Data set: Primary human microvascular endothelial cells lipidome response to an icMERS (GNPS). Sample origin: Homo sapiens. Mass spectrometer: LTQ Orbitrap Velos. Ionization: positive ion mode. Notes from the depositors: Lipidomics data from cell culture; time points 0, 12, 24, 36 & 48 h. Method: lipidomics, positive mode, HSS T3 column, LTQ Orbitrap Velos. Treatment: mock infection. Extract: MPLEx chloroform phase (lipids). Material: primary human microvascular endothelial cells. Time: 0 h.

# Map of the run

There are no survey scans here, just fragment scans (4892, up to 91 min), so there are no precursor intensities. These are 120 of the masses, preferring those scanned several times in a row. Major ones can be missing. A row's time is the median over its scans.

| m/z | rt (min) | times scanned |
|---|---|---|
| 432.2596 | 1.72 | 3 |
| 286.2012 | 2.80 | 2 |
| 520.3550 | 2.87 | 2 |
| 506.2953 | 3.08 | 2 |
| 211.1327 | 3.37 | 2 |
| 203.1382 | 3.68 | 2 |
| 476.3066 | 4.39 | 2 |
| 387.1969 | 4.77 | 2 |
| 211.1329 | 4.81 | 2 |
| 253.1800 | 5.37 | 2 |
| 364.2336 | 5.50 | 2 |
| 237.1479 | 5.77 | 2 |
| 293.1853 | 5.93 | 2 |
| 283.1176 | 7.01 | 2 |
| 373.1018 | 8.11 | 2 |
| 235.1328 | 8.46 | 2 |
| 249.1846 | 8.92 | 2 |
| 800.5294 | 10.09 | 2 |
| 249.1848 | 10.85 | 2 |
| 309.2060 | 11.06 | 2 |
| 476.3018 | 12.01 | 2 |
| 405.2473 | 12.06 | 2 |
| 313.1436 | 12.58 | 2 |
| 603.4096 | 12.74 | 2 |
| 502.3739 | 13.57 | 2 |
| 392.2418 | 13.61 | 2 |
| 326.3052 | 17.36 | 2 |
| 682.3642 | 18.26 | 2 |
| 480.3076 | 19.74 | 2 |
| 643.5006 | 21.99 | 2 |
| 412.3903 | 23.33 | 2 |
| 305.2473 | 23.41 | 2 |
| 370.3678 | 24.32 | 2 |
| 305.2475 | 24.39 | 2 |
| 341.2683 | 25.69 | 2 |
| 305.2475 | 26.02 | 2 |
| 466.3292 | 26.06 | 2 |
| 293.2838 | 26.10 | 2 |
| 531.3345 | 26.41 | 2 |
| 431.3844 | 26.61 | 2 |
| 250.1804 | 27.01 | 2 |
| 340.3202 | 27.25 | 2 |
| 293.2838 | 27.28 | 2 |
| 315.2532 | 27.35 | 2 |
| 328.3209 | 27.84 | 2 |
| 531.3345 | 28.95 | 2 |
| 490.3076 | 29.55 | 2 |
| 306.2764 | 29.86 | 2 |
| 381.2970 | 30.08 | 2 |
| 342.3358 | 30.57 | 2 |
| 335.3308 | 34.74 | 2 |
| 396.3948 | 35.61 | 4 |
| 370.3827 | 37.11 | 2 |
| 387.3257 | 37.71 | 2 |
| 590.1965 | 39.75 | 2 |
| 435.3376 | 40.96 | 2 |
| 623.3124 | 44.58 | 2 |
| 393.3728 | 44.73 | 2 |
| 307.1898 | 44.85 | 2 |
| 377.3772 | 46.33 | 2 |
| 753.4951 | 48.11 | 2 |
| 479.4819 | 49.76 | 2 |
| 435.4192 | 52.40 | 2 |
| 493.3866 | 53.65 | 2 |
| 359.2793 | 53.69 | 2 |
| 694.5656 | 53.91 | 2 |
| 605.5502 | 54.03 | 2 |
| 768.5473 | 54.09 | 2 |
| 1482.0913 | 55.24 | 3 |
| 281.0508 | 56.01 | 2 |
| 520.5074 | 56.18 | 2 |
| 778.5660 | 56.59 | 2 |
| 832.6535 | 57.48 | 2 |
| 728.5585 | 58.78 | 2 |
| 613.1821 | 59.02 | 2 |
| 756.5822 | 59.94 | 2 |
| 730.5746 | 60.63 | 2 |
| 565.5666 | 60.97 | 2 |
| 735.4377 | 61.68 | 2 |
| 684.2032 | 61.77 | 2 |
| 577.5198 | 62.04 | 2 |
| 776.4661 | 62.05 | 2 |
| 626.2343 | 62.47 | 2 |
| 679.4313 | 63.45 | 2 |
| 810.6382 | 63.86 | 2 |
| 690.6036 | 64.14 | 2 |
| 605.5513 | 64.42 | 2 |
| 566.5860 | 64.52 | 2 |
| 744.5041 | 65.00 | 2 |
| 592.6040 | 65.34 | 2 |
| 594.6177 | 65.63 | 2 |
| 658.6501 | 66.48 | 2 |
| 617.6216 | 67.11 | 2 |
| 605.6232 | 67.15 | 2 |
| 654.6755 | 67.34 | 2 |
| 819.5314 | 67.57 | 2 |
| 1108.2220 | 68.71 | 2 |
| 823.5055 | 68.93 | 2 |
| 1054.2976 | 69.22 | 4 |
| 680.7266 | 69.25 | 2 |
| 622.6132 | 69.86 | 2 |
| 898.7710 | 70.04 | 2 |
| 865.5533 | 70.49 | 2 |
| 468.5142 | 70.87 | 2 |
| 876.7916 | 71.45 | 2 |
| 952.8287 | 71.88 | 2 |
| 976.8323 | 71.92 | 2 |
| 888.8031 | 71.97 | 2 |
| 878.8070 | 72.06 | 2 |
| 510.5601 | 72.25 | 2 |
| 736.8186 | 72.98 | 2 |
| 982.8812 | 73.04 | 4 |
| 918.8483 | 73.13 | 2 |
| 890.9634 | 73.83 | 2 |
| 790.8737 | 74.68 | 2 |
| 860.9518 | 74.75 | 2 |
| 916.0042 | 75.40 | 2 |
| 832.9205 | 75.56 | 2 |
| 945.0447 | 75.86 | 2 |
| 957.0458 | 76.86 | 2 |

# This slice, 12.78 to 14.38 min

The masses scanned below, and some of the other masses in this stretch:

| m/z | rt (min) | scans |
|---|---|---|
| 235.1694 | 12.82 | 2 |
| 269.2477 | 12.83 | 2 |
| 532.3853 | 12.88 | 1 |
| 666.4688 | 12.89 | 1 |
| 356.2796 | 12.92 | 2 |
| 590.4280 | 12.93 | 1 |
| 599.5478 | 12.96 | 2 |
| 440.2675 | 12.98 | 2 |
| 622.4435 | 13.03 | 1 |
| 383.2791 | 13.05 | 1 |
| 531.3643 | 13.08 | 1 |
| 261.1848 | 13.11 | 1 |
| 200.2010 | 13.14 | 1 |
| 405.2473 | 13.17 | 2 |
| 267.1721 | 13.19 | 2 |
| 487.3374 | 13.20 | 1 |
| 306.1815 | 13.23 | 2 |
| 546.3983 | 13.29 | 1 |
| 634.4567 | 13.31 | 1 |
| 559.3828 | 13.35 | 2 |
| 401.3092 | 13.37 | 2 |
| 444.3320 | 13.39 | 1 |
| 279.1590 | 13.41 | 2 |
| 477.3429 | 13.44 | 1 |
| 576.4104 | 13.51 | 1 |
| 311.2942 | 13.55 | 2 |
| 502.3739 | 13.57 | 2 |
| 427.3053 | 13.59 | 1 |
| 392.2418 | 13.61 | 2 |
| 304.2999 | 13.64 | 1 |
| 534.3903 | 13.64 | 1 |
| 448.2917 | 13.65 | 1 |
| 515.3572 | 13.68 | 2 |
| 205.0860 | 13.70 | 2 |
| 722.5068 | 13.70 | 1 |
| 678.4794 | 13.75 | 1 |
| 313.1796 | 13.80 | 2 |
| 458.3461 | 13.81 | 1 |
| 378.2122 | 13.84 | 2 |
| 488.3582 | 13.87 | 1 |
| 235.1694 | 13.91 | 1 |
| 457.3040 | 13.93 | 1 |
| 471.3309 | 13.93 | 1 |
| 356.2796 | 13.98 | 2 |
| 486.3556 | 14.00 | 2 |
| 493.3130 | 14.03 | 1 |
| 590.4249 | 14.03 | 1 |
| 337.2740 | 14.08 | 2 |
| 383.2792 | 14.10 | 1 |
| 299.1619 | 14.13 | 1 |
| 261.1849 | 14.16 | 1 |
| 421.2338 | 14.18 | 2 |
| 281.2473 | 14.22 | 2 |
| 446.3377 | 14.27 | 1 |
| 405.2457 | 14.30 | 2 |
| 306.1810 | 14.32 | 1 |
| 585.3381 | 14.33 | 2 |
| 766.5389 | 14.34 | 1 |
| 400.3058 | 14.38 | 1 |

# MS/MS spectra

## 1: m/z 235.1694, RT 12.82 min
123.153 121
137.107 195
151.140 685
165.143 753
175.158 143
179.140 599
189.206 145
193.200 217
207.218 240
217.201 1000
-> The ion is C15H23O2+. This scan alone may not settle the call. Much of the strong signal is not assigned to this ion.

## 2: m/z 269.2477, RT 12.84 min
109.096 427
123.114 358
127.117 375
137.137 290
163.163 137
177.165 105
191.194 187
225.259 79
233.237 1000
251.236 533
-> The ion is C17H33O2+. This scan alone may not settle the call. Much of the strong signal is not assigned to this ion.

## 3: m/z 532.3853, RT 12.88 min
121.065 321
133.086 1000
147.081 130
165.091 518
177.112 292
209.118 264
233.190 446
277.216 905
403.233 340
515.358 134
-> Likely CC(C)(C)CC(C)(C)c1ccc(OCCOCCOCCOCCOCCOCCOCCO)cc1 (C28H50O8, [M+NH4]+). (p = 0.74). Likely class: Benzene and substituted derivatives.
Chance of each structure for C28H50O8 [M+NH4]+: 74% CC(C)(C)CC(C)(C)c1ccc(OCCOCCOCCOCCOCCOCCOCCO)cc1; 26% not listed
Peak assignments: 121.065 = C8H9O+; 147.081 = C10H11O+; 165.091 = C10H13O2+; 209.118 = C12H17O3+; 233.190 = C16H25O+ from *CCOc1ccc(C(C)(C)CC(C)(C)C)cc1; 277.216 = C18H29O2+ from *CCOCCOc1ccc(C(C)(C)CC(C)(C)C)cc1; 403.233 = C20H35O8+ from *c1ccc(OCCOCCOCCOCCOCCOCCOCCO)cc1; 515.358 = C28H51O8+

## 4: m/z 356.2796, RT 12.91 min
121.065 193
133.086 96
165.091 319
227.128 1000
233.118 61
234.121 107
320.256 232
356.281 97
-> [M+NH4]+ of C20H34O4; best candidate, uncertain: CC(C)(C)CC(C)(C)c1ccc(OCCOCCOCCO)cc1. (p = 0.50).
Chance of each structure for C20H34O4 [M+NH4]+: 50% CC(C)(C)CC(C)(C)c1ccc(OCCOCCOCCO)cc1; 6% CCCCCC(C)(C)c1ccc(OCCOCCOCCO)cc1; 44% not listed
Peak assignments: 121.065 = C8H9O+; 165.091 = C10H13O2+; 227.128 = C12H19O4+; 356.281 = C20H38NO4+ precursor

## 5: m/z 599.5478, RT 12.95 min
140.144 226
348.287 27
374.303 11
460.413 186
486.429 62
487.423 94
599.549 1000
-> C35H67N8+; most likely C35H66N8 as [M+H]+. No structure assigned. (p = 0.88).
Chance of each structure for C35H66N8 [M+H]+: 25% CC(C)(C)CC(C)(C)Nc1nc2nc(n1)N(C1CC(C)(C)NC(C)(C)C1)CCCCCCN2C1CC(C)(C)NC(C)(C)C1; 6% Cc1nc(NC2CCCCC2)nc(N(CCCCCCN(C)C2CC(C)(C)NC(C)(C)C2)C2CC(C)(C)NC(C)(C)C2)n1; 69% not listed
Peak assignments: 140.144 = C9H18N+; 348.287 = C18H34N7+; 374.303 = C20H36N7+; 460.413 = C26H50N7+; 486.429 = C28H52N7+; 487.423 = C27H51N8+; 599.549 = C35H67N8+ precursor

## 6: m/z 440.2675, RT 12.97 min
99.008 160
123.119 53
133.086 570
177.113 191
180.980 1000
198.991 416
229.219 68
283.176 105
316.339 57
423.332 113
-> [M+NH4]+ of C20H38O7S; best candidate, uncertain: Docusate, CCCCC(CC)COC(=O)CC(C(=O)OCC(CC)CCCC)S(=O)(=O)O. (p = 0.63). Likely class: Fatty Acyls.
Chance of each structure for C20H38O7S [M+NH4]+: 63% Docusate, CCCCC(CC)COC(=O)CC(C(=O)OCC(CC)CCCC)S(=O)(=O)O; 7% 1,4-dioctoxy-1,4-dioxobutane-2-sulfonic acid, CCCCCCCCOC(=O)CC(C(=O)OCCCCCCCC)S(=O)(=O)O; 4% 1,4-di(octan-3-yloxy)-1,4-dioxobutane-2-sulfonic acid, CCCCCC(CC)OC(=O)CC(C(=O)OC(CC)CCCCC)S(=O)(=O)O; 4% 4-hexadecoxy-4-oxo-3-sulfobutanoic acid, CCCCCCCCCCCCCCCCOC(=O)C(CC(=O)O)S(=O)(=O)O; 3% 1,4-di(octan-4-yloxy)-1,4-dioxobutane-2-sulfonic acid, CCCCC(CCC)OC(=O)CC(C(=O)OC(CCC)CCCC)S(=O)(=O)O; 19% not listed
Peak assignments: 99.008 = C4H3O3+; 133.086 = C6H13O3+; 177.113 = C8H17O4+; 180.980 = C4H5O6S+; 198.991 = C4H7O7S+; 283.176 = C12H27O7+

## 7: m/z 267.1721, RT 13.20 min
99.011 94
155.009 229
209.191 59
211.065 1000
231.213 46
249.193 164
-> The ion is C12H28O4P+. This scan alone may not settle the call. Much of the strong signal is not assigned to this ion.

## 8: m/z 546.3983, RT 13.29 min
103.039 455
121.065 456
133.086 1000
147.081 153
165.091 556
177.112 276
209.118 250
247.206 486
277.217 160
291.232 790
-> Tentatively CCCCCCCCCc1ccc(OCCOCCOCCOCCOCCOCCOCCO)cc1 or a related isomer (C29H52O8, [M+NH4]+). (p = 0.51).
Chance of each structure for C29H52O8 [M+NH4]+: 21% CCCCCCCCCc1ccc(OCCOCCOCCOCCOCCOCCOCCO)cc1; 17% CCCCCCC(C)(C)c1ccc(OCCOCCOCCOCCOCCOCCOCCO)cc1; 62% not listed
Peak assignments: 103.039 = C4H7O3+; 121.065 = C8H9O+; 147.081 = C10H11O+; 165.091 = C10H13O2+; 209.118 = C12H17O3+; 247.206 = C17H27O+; 277.217 = C18H29O2+; 291.232 = C19H31O2+

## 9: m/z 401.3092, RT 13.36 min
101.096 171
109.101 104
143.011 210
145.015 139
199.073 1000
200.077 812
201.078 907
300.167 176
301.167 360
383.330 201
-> Low-mass fragments fit 109.101 C8H13+, 101.096 C6H13O+.

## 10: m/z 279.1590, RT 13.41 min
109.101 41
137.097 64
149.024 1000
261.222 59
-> C16H23O4+; most likely C16H22O4 as [M+H]+. No structure assigned. (p = 0.95). Likely class: Benzene and substituted derivatives.
Peak assignments: 109.101 = C8H13+; 137.097 = C9H13O+; 149.024 = C8H5O3+

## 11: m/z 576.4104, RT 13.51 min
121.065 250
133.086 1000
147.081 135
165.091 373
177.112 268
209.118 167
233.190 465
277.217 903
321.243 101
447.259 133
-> [M+NH4]+ of C30H54O9; best candidate, uncertain: Anapoe-X-114, CC(C)(C)CC(C)(C)c1ccc(OCCOCCOCCOCCOCCOCCOCCOCCO)cc1. (p = 0.61). Likely class: Benzene and substituted derivatives.
Chance of each structure for C30H54O9 [M+NH4]+: 61% Anapoe-X-114, CC(C)(C)CC(C)(C)c1ccc(OCCOCCOCCOCCOCCOCCOCCOCCO)cc1; 39% not listed
Peak assignments: 121.065 = C8H9O+; 133.086 = C6H13O3+; 147.081 = C10H11O+; 165.091 = C10H13O2+; 177.112 = C8H17O4+; 209.118 = C12H17O3+; 233.190 = C16H25O+; 277.217 = C18H29O2+; 447.259 = C22H39O9+

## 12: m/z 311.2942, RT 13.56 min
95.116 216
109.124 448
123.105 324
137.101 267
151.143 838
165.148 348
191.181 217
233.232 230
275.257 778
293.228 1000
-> Best ion formula, uncertain: C20H39O2+. Much of the strong signal is not assigned to this ion.

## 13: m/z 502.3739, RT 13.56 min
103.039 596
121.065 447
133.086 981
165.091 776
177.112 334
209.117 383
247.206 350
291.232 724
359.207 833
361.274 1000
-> The ion is C27H52NO7+. (p = 0.95).
Peak assignments: 103.039 = C4H7O3+; 121.065 = C8H9O+; 165.091 = C10H13O2+; 209.117 = C12H17O3+; 247.206 = C17H27O+; 359.207 = C18H31O7+

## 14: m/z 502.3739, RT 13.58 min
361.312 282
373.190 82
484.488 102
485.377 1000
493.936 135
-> The ion is C27H52NO7+. This scan alone may not settle the call. Much of the strong signal is not assigned to this ion.

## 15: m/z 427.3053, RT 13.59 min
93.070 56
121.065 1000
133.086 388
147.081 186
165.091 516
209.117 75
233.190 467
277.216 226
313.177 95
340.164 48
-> [M+H]+ of C24H42O6; best candidate, uncertain: CC(C)(C)CC(C)(C)c1ccc(OCCOCCOCCOCCOCCO)cc1. (p = 0.67).
Chance of each structure for C24H42O6 [M+H]+: 67% CC(C)(C)CC(C)(C)c1ccc(OCCOCCOCCOCCOCCO)cc1; 4% CCCCCC(C)(C)c1ccc(OCCOCCOCCOCCOCCO)cc1; 29% not listed
Peak assignments: 93.070 = C7H9+; 121.065 = C8H9O+; 147.081 = C10H11O+; 165.091 = C10H13O2+; 209.117 = C12H17O3+; 233.190 = C16H25O+; 277.216 = C18H29O2+

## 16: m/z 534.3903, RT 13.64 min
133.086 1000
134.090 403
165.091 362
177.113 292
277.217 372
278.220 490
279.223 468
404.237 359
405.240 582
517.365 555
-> Ranked ion formulas (unconfirmed): C30H52N3O5+, score 0.71. Under C30H52N3O5+: assigned ions: 517.365 C30H49N2O5+, 405.240 C22H33N2O5+, 277.217 C18H29O2+, 165.091 C10H13O2+. Neutral losses: NH3 to 517.365.

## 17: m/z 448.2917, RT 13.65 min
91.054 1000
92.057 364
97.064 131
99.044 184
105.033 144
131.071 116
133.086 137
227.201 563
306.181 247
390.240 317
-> Low-mass fragments fit 133.086 C6H13O3+, 91.054 C7H7+. Possible markers: 91.054 (benzyl or tropylium).

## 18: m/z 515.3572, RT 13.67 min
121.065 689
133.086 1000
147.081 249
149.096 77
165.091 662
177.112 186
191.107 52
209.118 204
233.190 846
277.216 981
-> [M+H]+ of C28H50O8; best candidate, uncertain: CC(C)(C)CC(C)(C)c1ccc(OCCOCCOCCOCCOCCOCCOCCO)cc1. (p = 0.67). Likely class: Benzene and substituted derivatives.
Chance of each structure for C28H50O8 [M+H]+: 67% CC(C)(C)CC(C)(C)c1ccc(OCCOCCOCCOCCOCCOCCOCCO)cc1; 3% CCCCCCCCc1ccc(OCCOCCOCCOCCOCCOCCOCCO)cc1; 30% not listed
Peak assignments: 121.065 = C8H9O+; 147.081 = C10H11O+; 149.096 = C10H13O+; 165.091 = C10H13O2+; 191.107 = C12H15O2+; 209.118 = C12H17O3+; 233.190 = C16H25O+; 277.216 = C18H29O2+

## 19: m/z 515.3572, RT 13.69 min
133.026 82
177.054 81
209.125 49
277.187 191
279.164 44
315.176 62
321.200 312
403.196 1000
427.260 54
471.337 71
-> The ion is C28H51O8+. This scan alone may not settle the call. Much of the strong signal is not assigned to this ion.

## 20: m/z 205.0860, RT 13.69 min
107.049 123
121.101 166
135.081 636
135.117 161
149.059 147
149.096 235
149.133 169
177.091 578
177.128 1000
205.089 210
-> Best ion formula, uncertain: C12H13O3+. (p = 0.71).
Peak assignments: 107.049 = C7H7O+; 121.101 = C9H13+; 135.081 = C9H11O+; 149.059 = C9H9O2+; 149.096 = C10H13O+; 177.091 = C11H13O2+

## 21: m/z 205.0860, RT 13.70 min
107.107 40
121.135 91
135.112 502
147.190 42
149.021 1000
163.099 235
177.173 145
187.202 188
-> Best ion formula, uncertain: C12H13O3+. This scan alone may not settle the call. Much of the strong signal is not assigned to this ion.

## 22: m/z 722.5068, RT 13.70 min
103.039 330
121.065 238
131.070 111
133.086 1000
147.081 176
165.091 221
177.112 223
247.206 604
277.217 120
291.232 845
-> Tentatively CCCCCCCCCc1ccc(OCCOCCOCCOCCOCCOCCOCCOCCOCCOCCOCCO)cc1 or a related isomer (C37H68O12, [M+NH4]+). (p = 0.53). Likely class: Phenol ethers.
Chance of each structure for C37H68O12 [M+NH4]+: 39% CCCCCCCCCc1ccc(OCCOCCOCCOCCOCCOCCOCCOCCOCCOCCOCCO)cc1; 5% CCCCCCC(C)(C)c1ccc(OCCOCCOCCOCCOCCOCCOCCOCCOCCOCCOCCO)cc1; 5% CCC(C)CCC(CC)c1ccc(OCCOCCOCCOCCOCCOCCOCCOCCOCCOCCOCCO)cc1; 4% CCCCCC(C)(CC)c1ccc(OCCOCCOCCOCCOCCOCCOCCOCCOCCOCCOCCO)cc1; 47% not listed
Peak assignments: 103.039 = C4H7O3+; 121.065 = C8H9O+; 131.070 = C6H11O3+; 133.086 = C6H13O3+; 147.081 = C10H11O+; 165.091 = C10H13O2+; 177.112 = C8H17O4+; 247.206 = C17H27O+; 277.217 = C18H29O2+; 291.232 = C19H31O2+

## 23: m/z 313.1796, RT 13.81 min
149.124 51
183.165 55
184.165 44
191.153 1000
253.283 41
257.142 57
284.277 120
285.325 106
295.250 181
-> The ion is C20H25O3+. This scan alone may not settle the call. Much of the strong signal is not assigned to this ion.

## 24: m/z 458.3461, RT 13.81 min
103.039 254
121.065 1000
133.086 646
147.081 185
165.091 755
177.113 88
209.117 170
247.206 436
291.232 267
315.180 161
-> Tentatively CCCCCCC(C)(C)c1ccc(OCCOCCOCCOCCOCCO)cc1 or a related isomer (C25H44O6, [M+NH4]+). (p = 0.52). Likely class: Benzene and substituted derivatives.
Chance of each structure for C25H44O6 [M+NH4]+: 25% CCCCCCC(C)(C)c1ccc(OCCOCCOCCOCCOCCO)cc1; 11% CCCCCCCCCc1ccc(OCCOCCOCCOCCOCCO)cc1; 4% CCCCCC(C)(CC)c1ccc(OCCOCCOCCOCCOCCO)cc1; 4% CCC(C)CCC(CC)c1ccc(OCCOCCOCCOCCOCCO)cc1; 56% not listed
Peak assignments: 103.039 = C4H7O3+; 121.065 = C8H9O+; 147.081 = C10H11O+; 165.091 = C10H13O2+; 209.117 = C12H17O3+; 247.206 = C17H27O+; 315.180 = C16H27O6+

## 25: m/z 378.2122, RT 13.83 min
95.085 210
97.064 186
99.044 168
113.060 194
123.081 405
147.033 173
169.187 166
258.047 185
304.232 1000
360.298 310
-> Best ion formula, uncertain: C17H32NO8+. The call may need more than this one scan.

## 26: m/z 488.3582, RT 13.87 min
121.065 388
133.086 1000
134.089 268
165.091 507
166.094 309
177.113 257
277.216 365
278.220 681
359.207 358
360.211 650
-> [M+NH4]+ of C26H46O7; best candidate, uncertain: CC(C)(C)CC(C)(C)c1ccc(OCCOCCOCCOCCOCCOCCO)cc1. (p = 0.64). Likely class: Benzene and substituted derivatives.
Chance of each structure for C26H46O7 [M+NH4]+: 64% CC(C)(C)CC(C)(C)c1ccc(OCCOCCOCCOCCOCCOCCO)cc1; 36% not listed
Peak assignments: 121.065 = C8H9O+; 165.091 = C10H13O2+; 359.207 = C18H31O7+

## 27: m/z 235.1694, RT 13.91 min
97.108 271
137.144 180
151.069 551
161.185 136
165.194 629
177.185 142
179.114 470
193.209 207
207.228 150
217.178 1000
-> The ion is C15H23O2+. This scan alone may not settle the call. Much of the strong signal is not assigned to this ion.

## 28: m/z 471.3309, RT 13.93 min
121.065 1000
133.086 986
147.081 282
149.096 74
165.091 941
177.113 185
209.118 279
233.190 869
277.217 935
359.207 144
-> [M+H]+ of C26H46O7; best candidate, uncertain: CC(C)(C)CC(C)(C)c1ccc(OCCOCCOCCOCCOCCOCCO)cc1. (p = 0.67).
Chance of each structure for C26H46O7 [M+H]+: 67% CC(C)(C)CC(C)(C)c1ccc(OCCOCCOCCOCCOCCOCCO)cc1; 33% not listed
Peak assignments: 121.065 = C8H9O+; 147.081 = C10H11O+; 149.096 = C10H13O+; 165.091 = C10H13O2+; 209.118 = C12H17O3+; 233.190 = C16H25O+; 277.217 = C18H29O2+; 359.207 = C18H31O7+

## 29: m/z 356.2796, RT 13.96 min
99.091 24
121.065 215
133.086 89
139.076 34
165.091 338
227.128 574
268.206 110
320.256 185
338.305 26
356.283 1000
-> Ranked ion formulas (unconfirmed): C20H38NO4+, score 0.84. Under C20H38NO4+: assigned ions: 268.206 C19H26N+, 227.128 C12H19O4+, 165.091 C10H13O2+, 139.076 C8H11O2+, 121.065 C8H9O+.

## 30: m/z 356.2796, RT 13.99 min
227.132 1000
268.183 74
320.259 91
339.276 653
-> Best ion formula, uncertain: C20H38NO4+. Much of the strong signal is not assigned to this ion.

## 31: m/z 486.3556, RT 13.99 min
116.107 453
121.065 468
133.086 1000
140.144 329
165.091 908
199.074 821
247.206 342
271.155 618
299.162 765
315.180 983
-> Low-mass fragments fit 140.144 C9H18N+, 133.086 C6H13O3+, 121.065 C8H9O+. Possible markers: 133.086 (polyethylene glycol unit).

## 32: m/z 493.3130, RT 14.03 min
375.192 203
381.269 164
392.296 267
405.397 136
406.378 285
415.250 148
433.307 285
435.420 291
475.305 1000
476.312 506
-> The ion is C26H46NaO7+. This ion alone may not settle the call.

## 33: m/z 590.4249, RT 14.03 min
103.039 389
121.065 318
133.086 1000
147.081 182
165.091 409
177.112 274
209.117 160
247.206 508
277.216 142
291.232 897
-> Tentatively CCCCCCCCCc1ccc(OCCOCCOCCOCCOCCOCCOCCOCCO)cc1 or a related isomer (C31H56O9, [M+NH4]+). (p = 0.52).
Chance of each structure for C31H56O9 [M+NH4]+: 20% CCCCCCCCCc1ccc(OCCOCCOCCOCCOCCOCCOCCOCCO)cc1; 11% CCCCCCC(C)(C)c1ccc(OCCOCCOCCOCCOCCOCCOCCOCCO)cc1; 69% not listed
Peak assignments: 103.039 = C4H7O3+; 121.065 = C8H9O+; 147.081 = C10H11O+; 165.091 = C10H13O2+; 209.117 = C12H17O3+; 247.206 = C17H27O+; 277.216 = C18H29O2+; 291.232 = C19H31O2+

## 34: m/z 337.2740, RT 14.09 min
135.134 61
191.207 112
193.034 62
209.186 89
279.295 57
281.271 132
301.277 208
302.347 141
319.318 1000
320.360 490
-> The ion is C21H37O3+. This scan alone may not settle the call. Much of the strong signal is not assigned to this ion.

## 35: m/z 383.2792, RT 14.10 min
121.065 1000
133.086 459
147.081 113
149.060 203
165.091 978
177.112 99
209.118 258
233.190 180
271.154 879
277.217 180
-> Likely Triton X-45(n=4), CC(C)(C)CC(C)(C)c1ccc(OCCOCCOCCOCCO)cc1 (C22H38O5, [M+H]+). (p = 0.75). Likely class: Benzene and substituted derivatives.
Chance of each structure for C22H38O5 [M+H]+: 75% Triton X-45(n=4), CC(C)(C)CC(C)(C)c1ccc(OCCOCCOCCOCCO)cc1; 25% not listed
Peak assignments: 121.065 = C8H9O+; 147.081 = C10H11O+; 149.060 = C9H9O2+; 165.091 = C10H13O2+; 209.118 = C12H17O3+; 233.190 = C16H25O+ from *CCOc1ccc(C(C)(C)CC(C)(C)C)cc1; 271.154 = C14H23O5+ from *c1ccc(OCCOCCOCCOCCO)cc1; 277.217 = C18H29O2+ from *CCOCCOc1ccc(C(C)(C)CC(C)(C)C)cc1

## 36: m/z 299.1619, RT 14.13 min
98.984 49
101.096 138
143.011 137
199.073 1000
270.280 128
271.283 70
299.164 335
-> [M+H]+ of C12H27O6P; best candidate, uncertain: Bis(2-butoxyethyl) hydrogen phosphate, CCCCOCCOP(=O)(O)OCCOCCCC. (p = 0.52). Likely class: Organic phosphoric acids and derivatives.
Chance of each structure for C12H27O6P [M+H]+: 52% Bis(2-butoxyethyl) hydrogen phosphate, CCCCOCCOP(=O)(O)OCCOCCCC; 3% bis(1-butoxyethyl) hydrogen phosphate, CCCCOC(C)OP(=O)(O)OC(C)OCCCC; 45% not listed
Peak assignments: 98.984 = H4O4P+; 101.096 = C6H13O+; 143.011 = C2H8O5P+; 199.073 = C6H16O5P+; 299.164 = C12H28O6P+ precursor

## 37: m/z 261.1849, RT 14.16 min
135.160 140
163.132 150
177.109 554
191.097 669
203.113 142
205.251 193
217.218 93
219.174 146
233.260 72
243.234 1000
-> The ion is C17H25O2+. This scan alone may not settle the call. Much of the strong signal is not assigned to this ion.

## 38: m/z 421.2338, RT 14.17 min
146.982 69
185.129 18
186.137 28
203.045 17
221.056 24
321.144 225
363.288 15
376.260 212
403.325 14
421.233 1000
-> Elutes with scan 35, and the two masses fit one molecule, C22H38O5, as [M+H]+ there and [M+K]+ here. Going by this scan only: Tentatively Tri(butoxyethyl)phosphate, CCCCOCCOP(=O)(OCCOCCCC)OCCOCCCC or a related isomer (C18H39O7P, [M+Na]+). (p = 0.67).
Peak assignments: 146.982 = C2H5NaO4P+; 203.045 = C6H13NaO4P+; 221.056 = C6H15NaO5P+; 321.144 = C12H27NaO6P+; 421.233 = C18H39NaO7P+ precursor

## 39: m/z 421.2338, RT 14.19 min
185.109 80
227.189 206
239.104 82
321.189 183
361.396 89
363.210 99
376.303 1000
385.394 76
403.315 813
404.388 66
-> Comes out with scan 35, and together they fit one molecule, C22H38O5, as [M+H]+ there and [M+K]+ here. From this scan alone: The ion is C18H39NaO7P+. This scan alone may not settle the call. Much of the strong signal is not assigned to this ion.

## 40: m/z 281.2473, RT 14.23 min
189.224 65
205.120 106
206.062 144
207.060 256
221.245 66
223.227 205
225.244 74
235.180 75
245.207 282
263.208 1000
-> The ion is C18H33O2+. This scan alone may not settle the call. Much of the strong signal is not assigned to this ion.

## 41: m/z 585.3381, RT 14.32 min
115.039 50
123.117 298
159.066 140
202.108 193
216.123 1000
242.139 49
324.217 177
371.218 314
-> Best ion formula, uncertain: C29H49N2O10+. (p = 0.58).
Peak assignments: 115.039 = C5H7O3+; 123.117 = C9H15+; 159.066 = C7H11O4+; 202.108 = C9H16NO4+; 216.123 = C10H18NO4+; 242.139 = C12H20NO4+; 324.217 = C18H30NO4+; 371.218 = C18H31N2O6+

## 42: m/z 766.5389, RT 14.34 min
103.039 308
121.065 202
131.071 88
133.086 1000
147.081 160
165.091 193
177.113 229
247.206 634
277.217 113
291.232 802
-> Low-mass fragments fit 133.086 C6H13O3+, 131.071 C6H11O3+, 121.065 C8H9O+, 103.039 C4H7O3+. Possible markers: 133.086 (polyethylene glycol unit).

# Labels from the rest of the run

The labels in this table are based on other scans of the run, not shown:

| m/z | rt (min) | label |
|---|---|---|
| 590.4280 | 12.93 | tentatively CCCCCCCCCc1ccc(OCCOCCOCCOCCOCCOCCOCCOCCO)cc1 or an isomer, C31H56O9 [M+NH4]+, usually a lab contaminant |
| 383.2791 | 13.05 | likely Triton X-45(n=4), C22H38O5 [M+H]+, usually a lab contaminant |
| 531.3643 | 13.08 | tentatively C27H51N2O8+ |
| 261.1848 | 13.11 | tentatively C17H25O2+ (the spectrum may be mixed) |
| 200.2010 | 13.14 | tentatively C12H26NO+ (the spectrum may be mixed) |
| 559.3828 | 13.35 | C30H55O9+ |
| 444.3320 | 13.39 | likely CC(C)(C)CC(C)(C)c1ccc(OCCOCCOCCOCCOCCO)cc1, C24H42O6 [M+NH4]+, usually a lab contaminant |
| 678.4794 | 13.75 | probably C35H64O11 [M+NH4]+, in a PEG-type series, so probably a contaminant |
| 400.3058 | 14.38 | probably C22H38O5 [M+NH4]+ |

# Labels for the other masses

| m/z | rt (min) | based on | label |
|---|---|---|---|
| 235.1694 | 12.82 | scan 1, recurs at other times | probably C15H23O2+ (the spectrum may be mixed) (perhaps background, or a peak's tail) |
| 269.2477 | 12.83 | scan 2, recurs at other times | probably C17H33O2+ (the spectrum may be mixed) (perhaps background, or a peak's tail) |
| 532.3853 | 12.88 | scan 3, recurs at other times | likely CC(C)(C)CC(C)(C)c1ccc(OCCOCCOCCOCCOCCOCCOCCO)cc1, C28H50O8 [M+NH4]+, usually a lab contaminant (perhaps background, or a peak's tail) |
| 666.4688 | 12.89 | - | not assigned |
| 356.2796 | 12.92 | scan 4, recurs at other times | tentatively CC(C)(C)CC(C)(C)c1ccc(OCCOCCOCCO)cc1, C20H34O4 [M+NH4]+, usually a lab contaminant (perhaps background, or a peak's tail) |
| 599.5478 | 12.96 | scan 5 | probably C35H66N8 [M+H]+ |
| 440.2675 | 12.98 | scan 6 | tentatively Docusate, C20H38O7S [M+NH4]+, usually a lab contaminant |
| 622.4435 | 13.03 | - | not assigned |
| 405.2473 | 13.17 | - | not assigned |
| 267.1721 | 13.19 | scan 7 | probably C12H28O4P+ (the spectrum may be mixed) |
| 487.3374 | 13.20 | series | likely an ethoxylated polymer, one of a series with steps of C2H4O |
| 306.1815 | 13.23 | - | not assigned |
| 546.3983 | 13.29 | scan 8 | tentatively CCCCCCCCCc1ccc(OCCOCCOCCOCCOCCOCCOCCO)cc1 or an isomer, C29H52O8 [M+NH4]+, usually a lab contaminant |
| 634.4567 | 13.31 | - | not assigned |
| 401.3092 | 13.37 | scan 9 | not assigned |
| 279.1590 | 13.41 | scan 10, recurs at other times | probably C16H22O4 [M+H]+ (perhaps background, or a peak's tail) |
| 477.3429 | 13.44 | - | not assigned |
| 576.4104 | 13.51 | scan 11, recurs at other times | tentatively Anapoe-X-114, C30H54O9 [M+NH4]+, usually a lab contaminant (perhaps background, or a peak's tail) |
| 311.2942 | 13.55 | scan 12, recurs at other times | tentatively C20H39O2+ (the spectrum may be mixed) (perhaps background, or a peak's tail) |
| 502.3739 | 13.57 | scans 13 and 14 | C27H52NO7+, in a PEG-type series, so probably a contaminant |
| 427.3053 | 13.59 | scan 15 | tentatively CC(C)(C)CC(C)(C)c1ccc(OCCOCCOCCOCCOCCO)cc1, C24H42O6 [M+H]+, usually a lab contaminant |
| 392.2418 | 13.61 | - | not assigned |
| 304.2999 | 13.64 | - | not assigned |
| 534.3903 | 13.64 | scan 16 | not assigned |
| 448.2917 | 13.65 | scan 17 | not assigned |
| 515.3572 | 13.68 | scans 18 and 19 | tentatively CC(C)(C)CC(C)(C)c1ccc(OCCOCCOCCOCCOCCOCCOCCO)cc1, C28H50O8 [M+H]+, usually a lab contaminant |
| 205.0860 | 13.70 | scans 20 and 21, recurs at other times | tentatively C12H13O3+ (perhaps background, or a peak's tail) |
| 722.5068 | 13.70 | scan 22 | tentatively CCCCCCCCCc1ccc(OCCOCCOCCOCCOCCOCCOCCOCCOCCOCCOCCO)cc1 or an isomer, C37H68O12 [M+NH4]+, usually a lab contaminant |
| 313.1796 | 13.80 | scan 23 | probably C20H25O3+ (the spectrum may be mixed) |
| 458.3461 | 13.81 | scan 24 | tentatively CCCCCCC(C)(C)c1ccc(OCCOCCOCCOCCOCCO)cc1 or an isomer, C25H44O6 [M+NH4]+, usually a lab contaminant |
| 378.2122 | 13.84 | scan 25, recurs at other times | tentatively C17H32NO8+ (perhaps background, or a peak's tail) |
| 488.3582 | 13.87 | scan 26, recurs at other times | tentatively CC(C)(C)CC(C)(C)c1ccc(OCCOCCOCCOCCOCCOCCO)cc1, C26H46O7 [M+NH4]+, usually a lab contaminant (perhaps background, or a peak's tail) |
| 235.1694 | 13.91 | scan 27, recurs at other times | probably C15H23O2+ (the spectrum may be mixed) (perhaps background, or a peak's tail) |
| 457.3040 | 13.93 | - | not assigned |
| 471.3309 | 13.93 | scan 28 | tentatively CC(C)(C)CC(C)(C)c1ccc(OCCOCCOCCOCCOCCOCCO)cc1, C26H46O7 [M+H]+, usually a lab contaminant |
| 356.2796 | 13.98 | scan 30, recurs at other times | tentatively C20H38NO4+ (the spectrum may be mixed) (perhaps background, or a peak's tail) |
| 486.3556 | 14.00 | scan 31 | not assigned |
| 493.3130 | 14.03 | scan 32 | probably C26H46NaO7+ |
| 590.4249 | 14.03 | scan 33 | tentatively CCCCCCCCCc1ccc(OCCOCCOCCOCCOCCOCCOCCOCCO)cc1 or an isomer, C31H56O9 [M+NH4]+, usually a lab contaminant |
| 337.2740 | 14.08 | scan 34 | probably C21H37O3+ (the spectrum may be mixed) |
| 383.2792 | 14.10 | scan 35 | likely Triton X-45(n=4), C22H38O5 [M+H]+, usually a lab contaminant |
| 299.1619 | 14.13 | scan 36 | tentatively Bis(2-butoxyethyl) hydrogen phosphate, C12H27O6P [M+H]+, usually a lab contaminant |
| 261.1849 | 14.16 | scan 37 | probably C17H25O2+ (the spectrum may be mixed) |
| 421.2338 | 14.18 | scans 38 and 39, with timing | tentatively Tri(butoxyethyl)phosphate or an isomer, C18H39O7P [M+Na]+, usually a lab contaminant, though it may just be [M+K]+ of the molecule that gives 383.2792 (likely Triton X-45(n=4)), usually a lab contaminant |
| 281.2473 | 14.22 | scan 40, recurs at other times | probably C18H33O2+ (the spectrum may be mixed) (perhaps background, or a peak's tail) |
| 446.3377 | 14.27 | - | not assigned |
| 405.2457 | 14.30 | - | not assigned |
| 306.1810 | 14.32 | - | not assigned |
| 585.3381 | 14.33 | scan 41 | tentatively C29H49N2O10+ |
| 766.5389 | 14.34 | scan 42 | not assigned |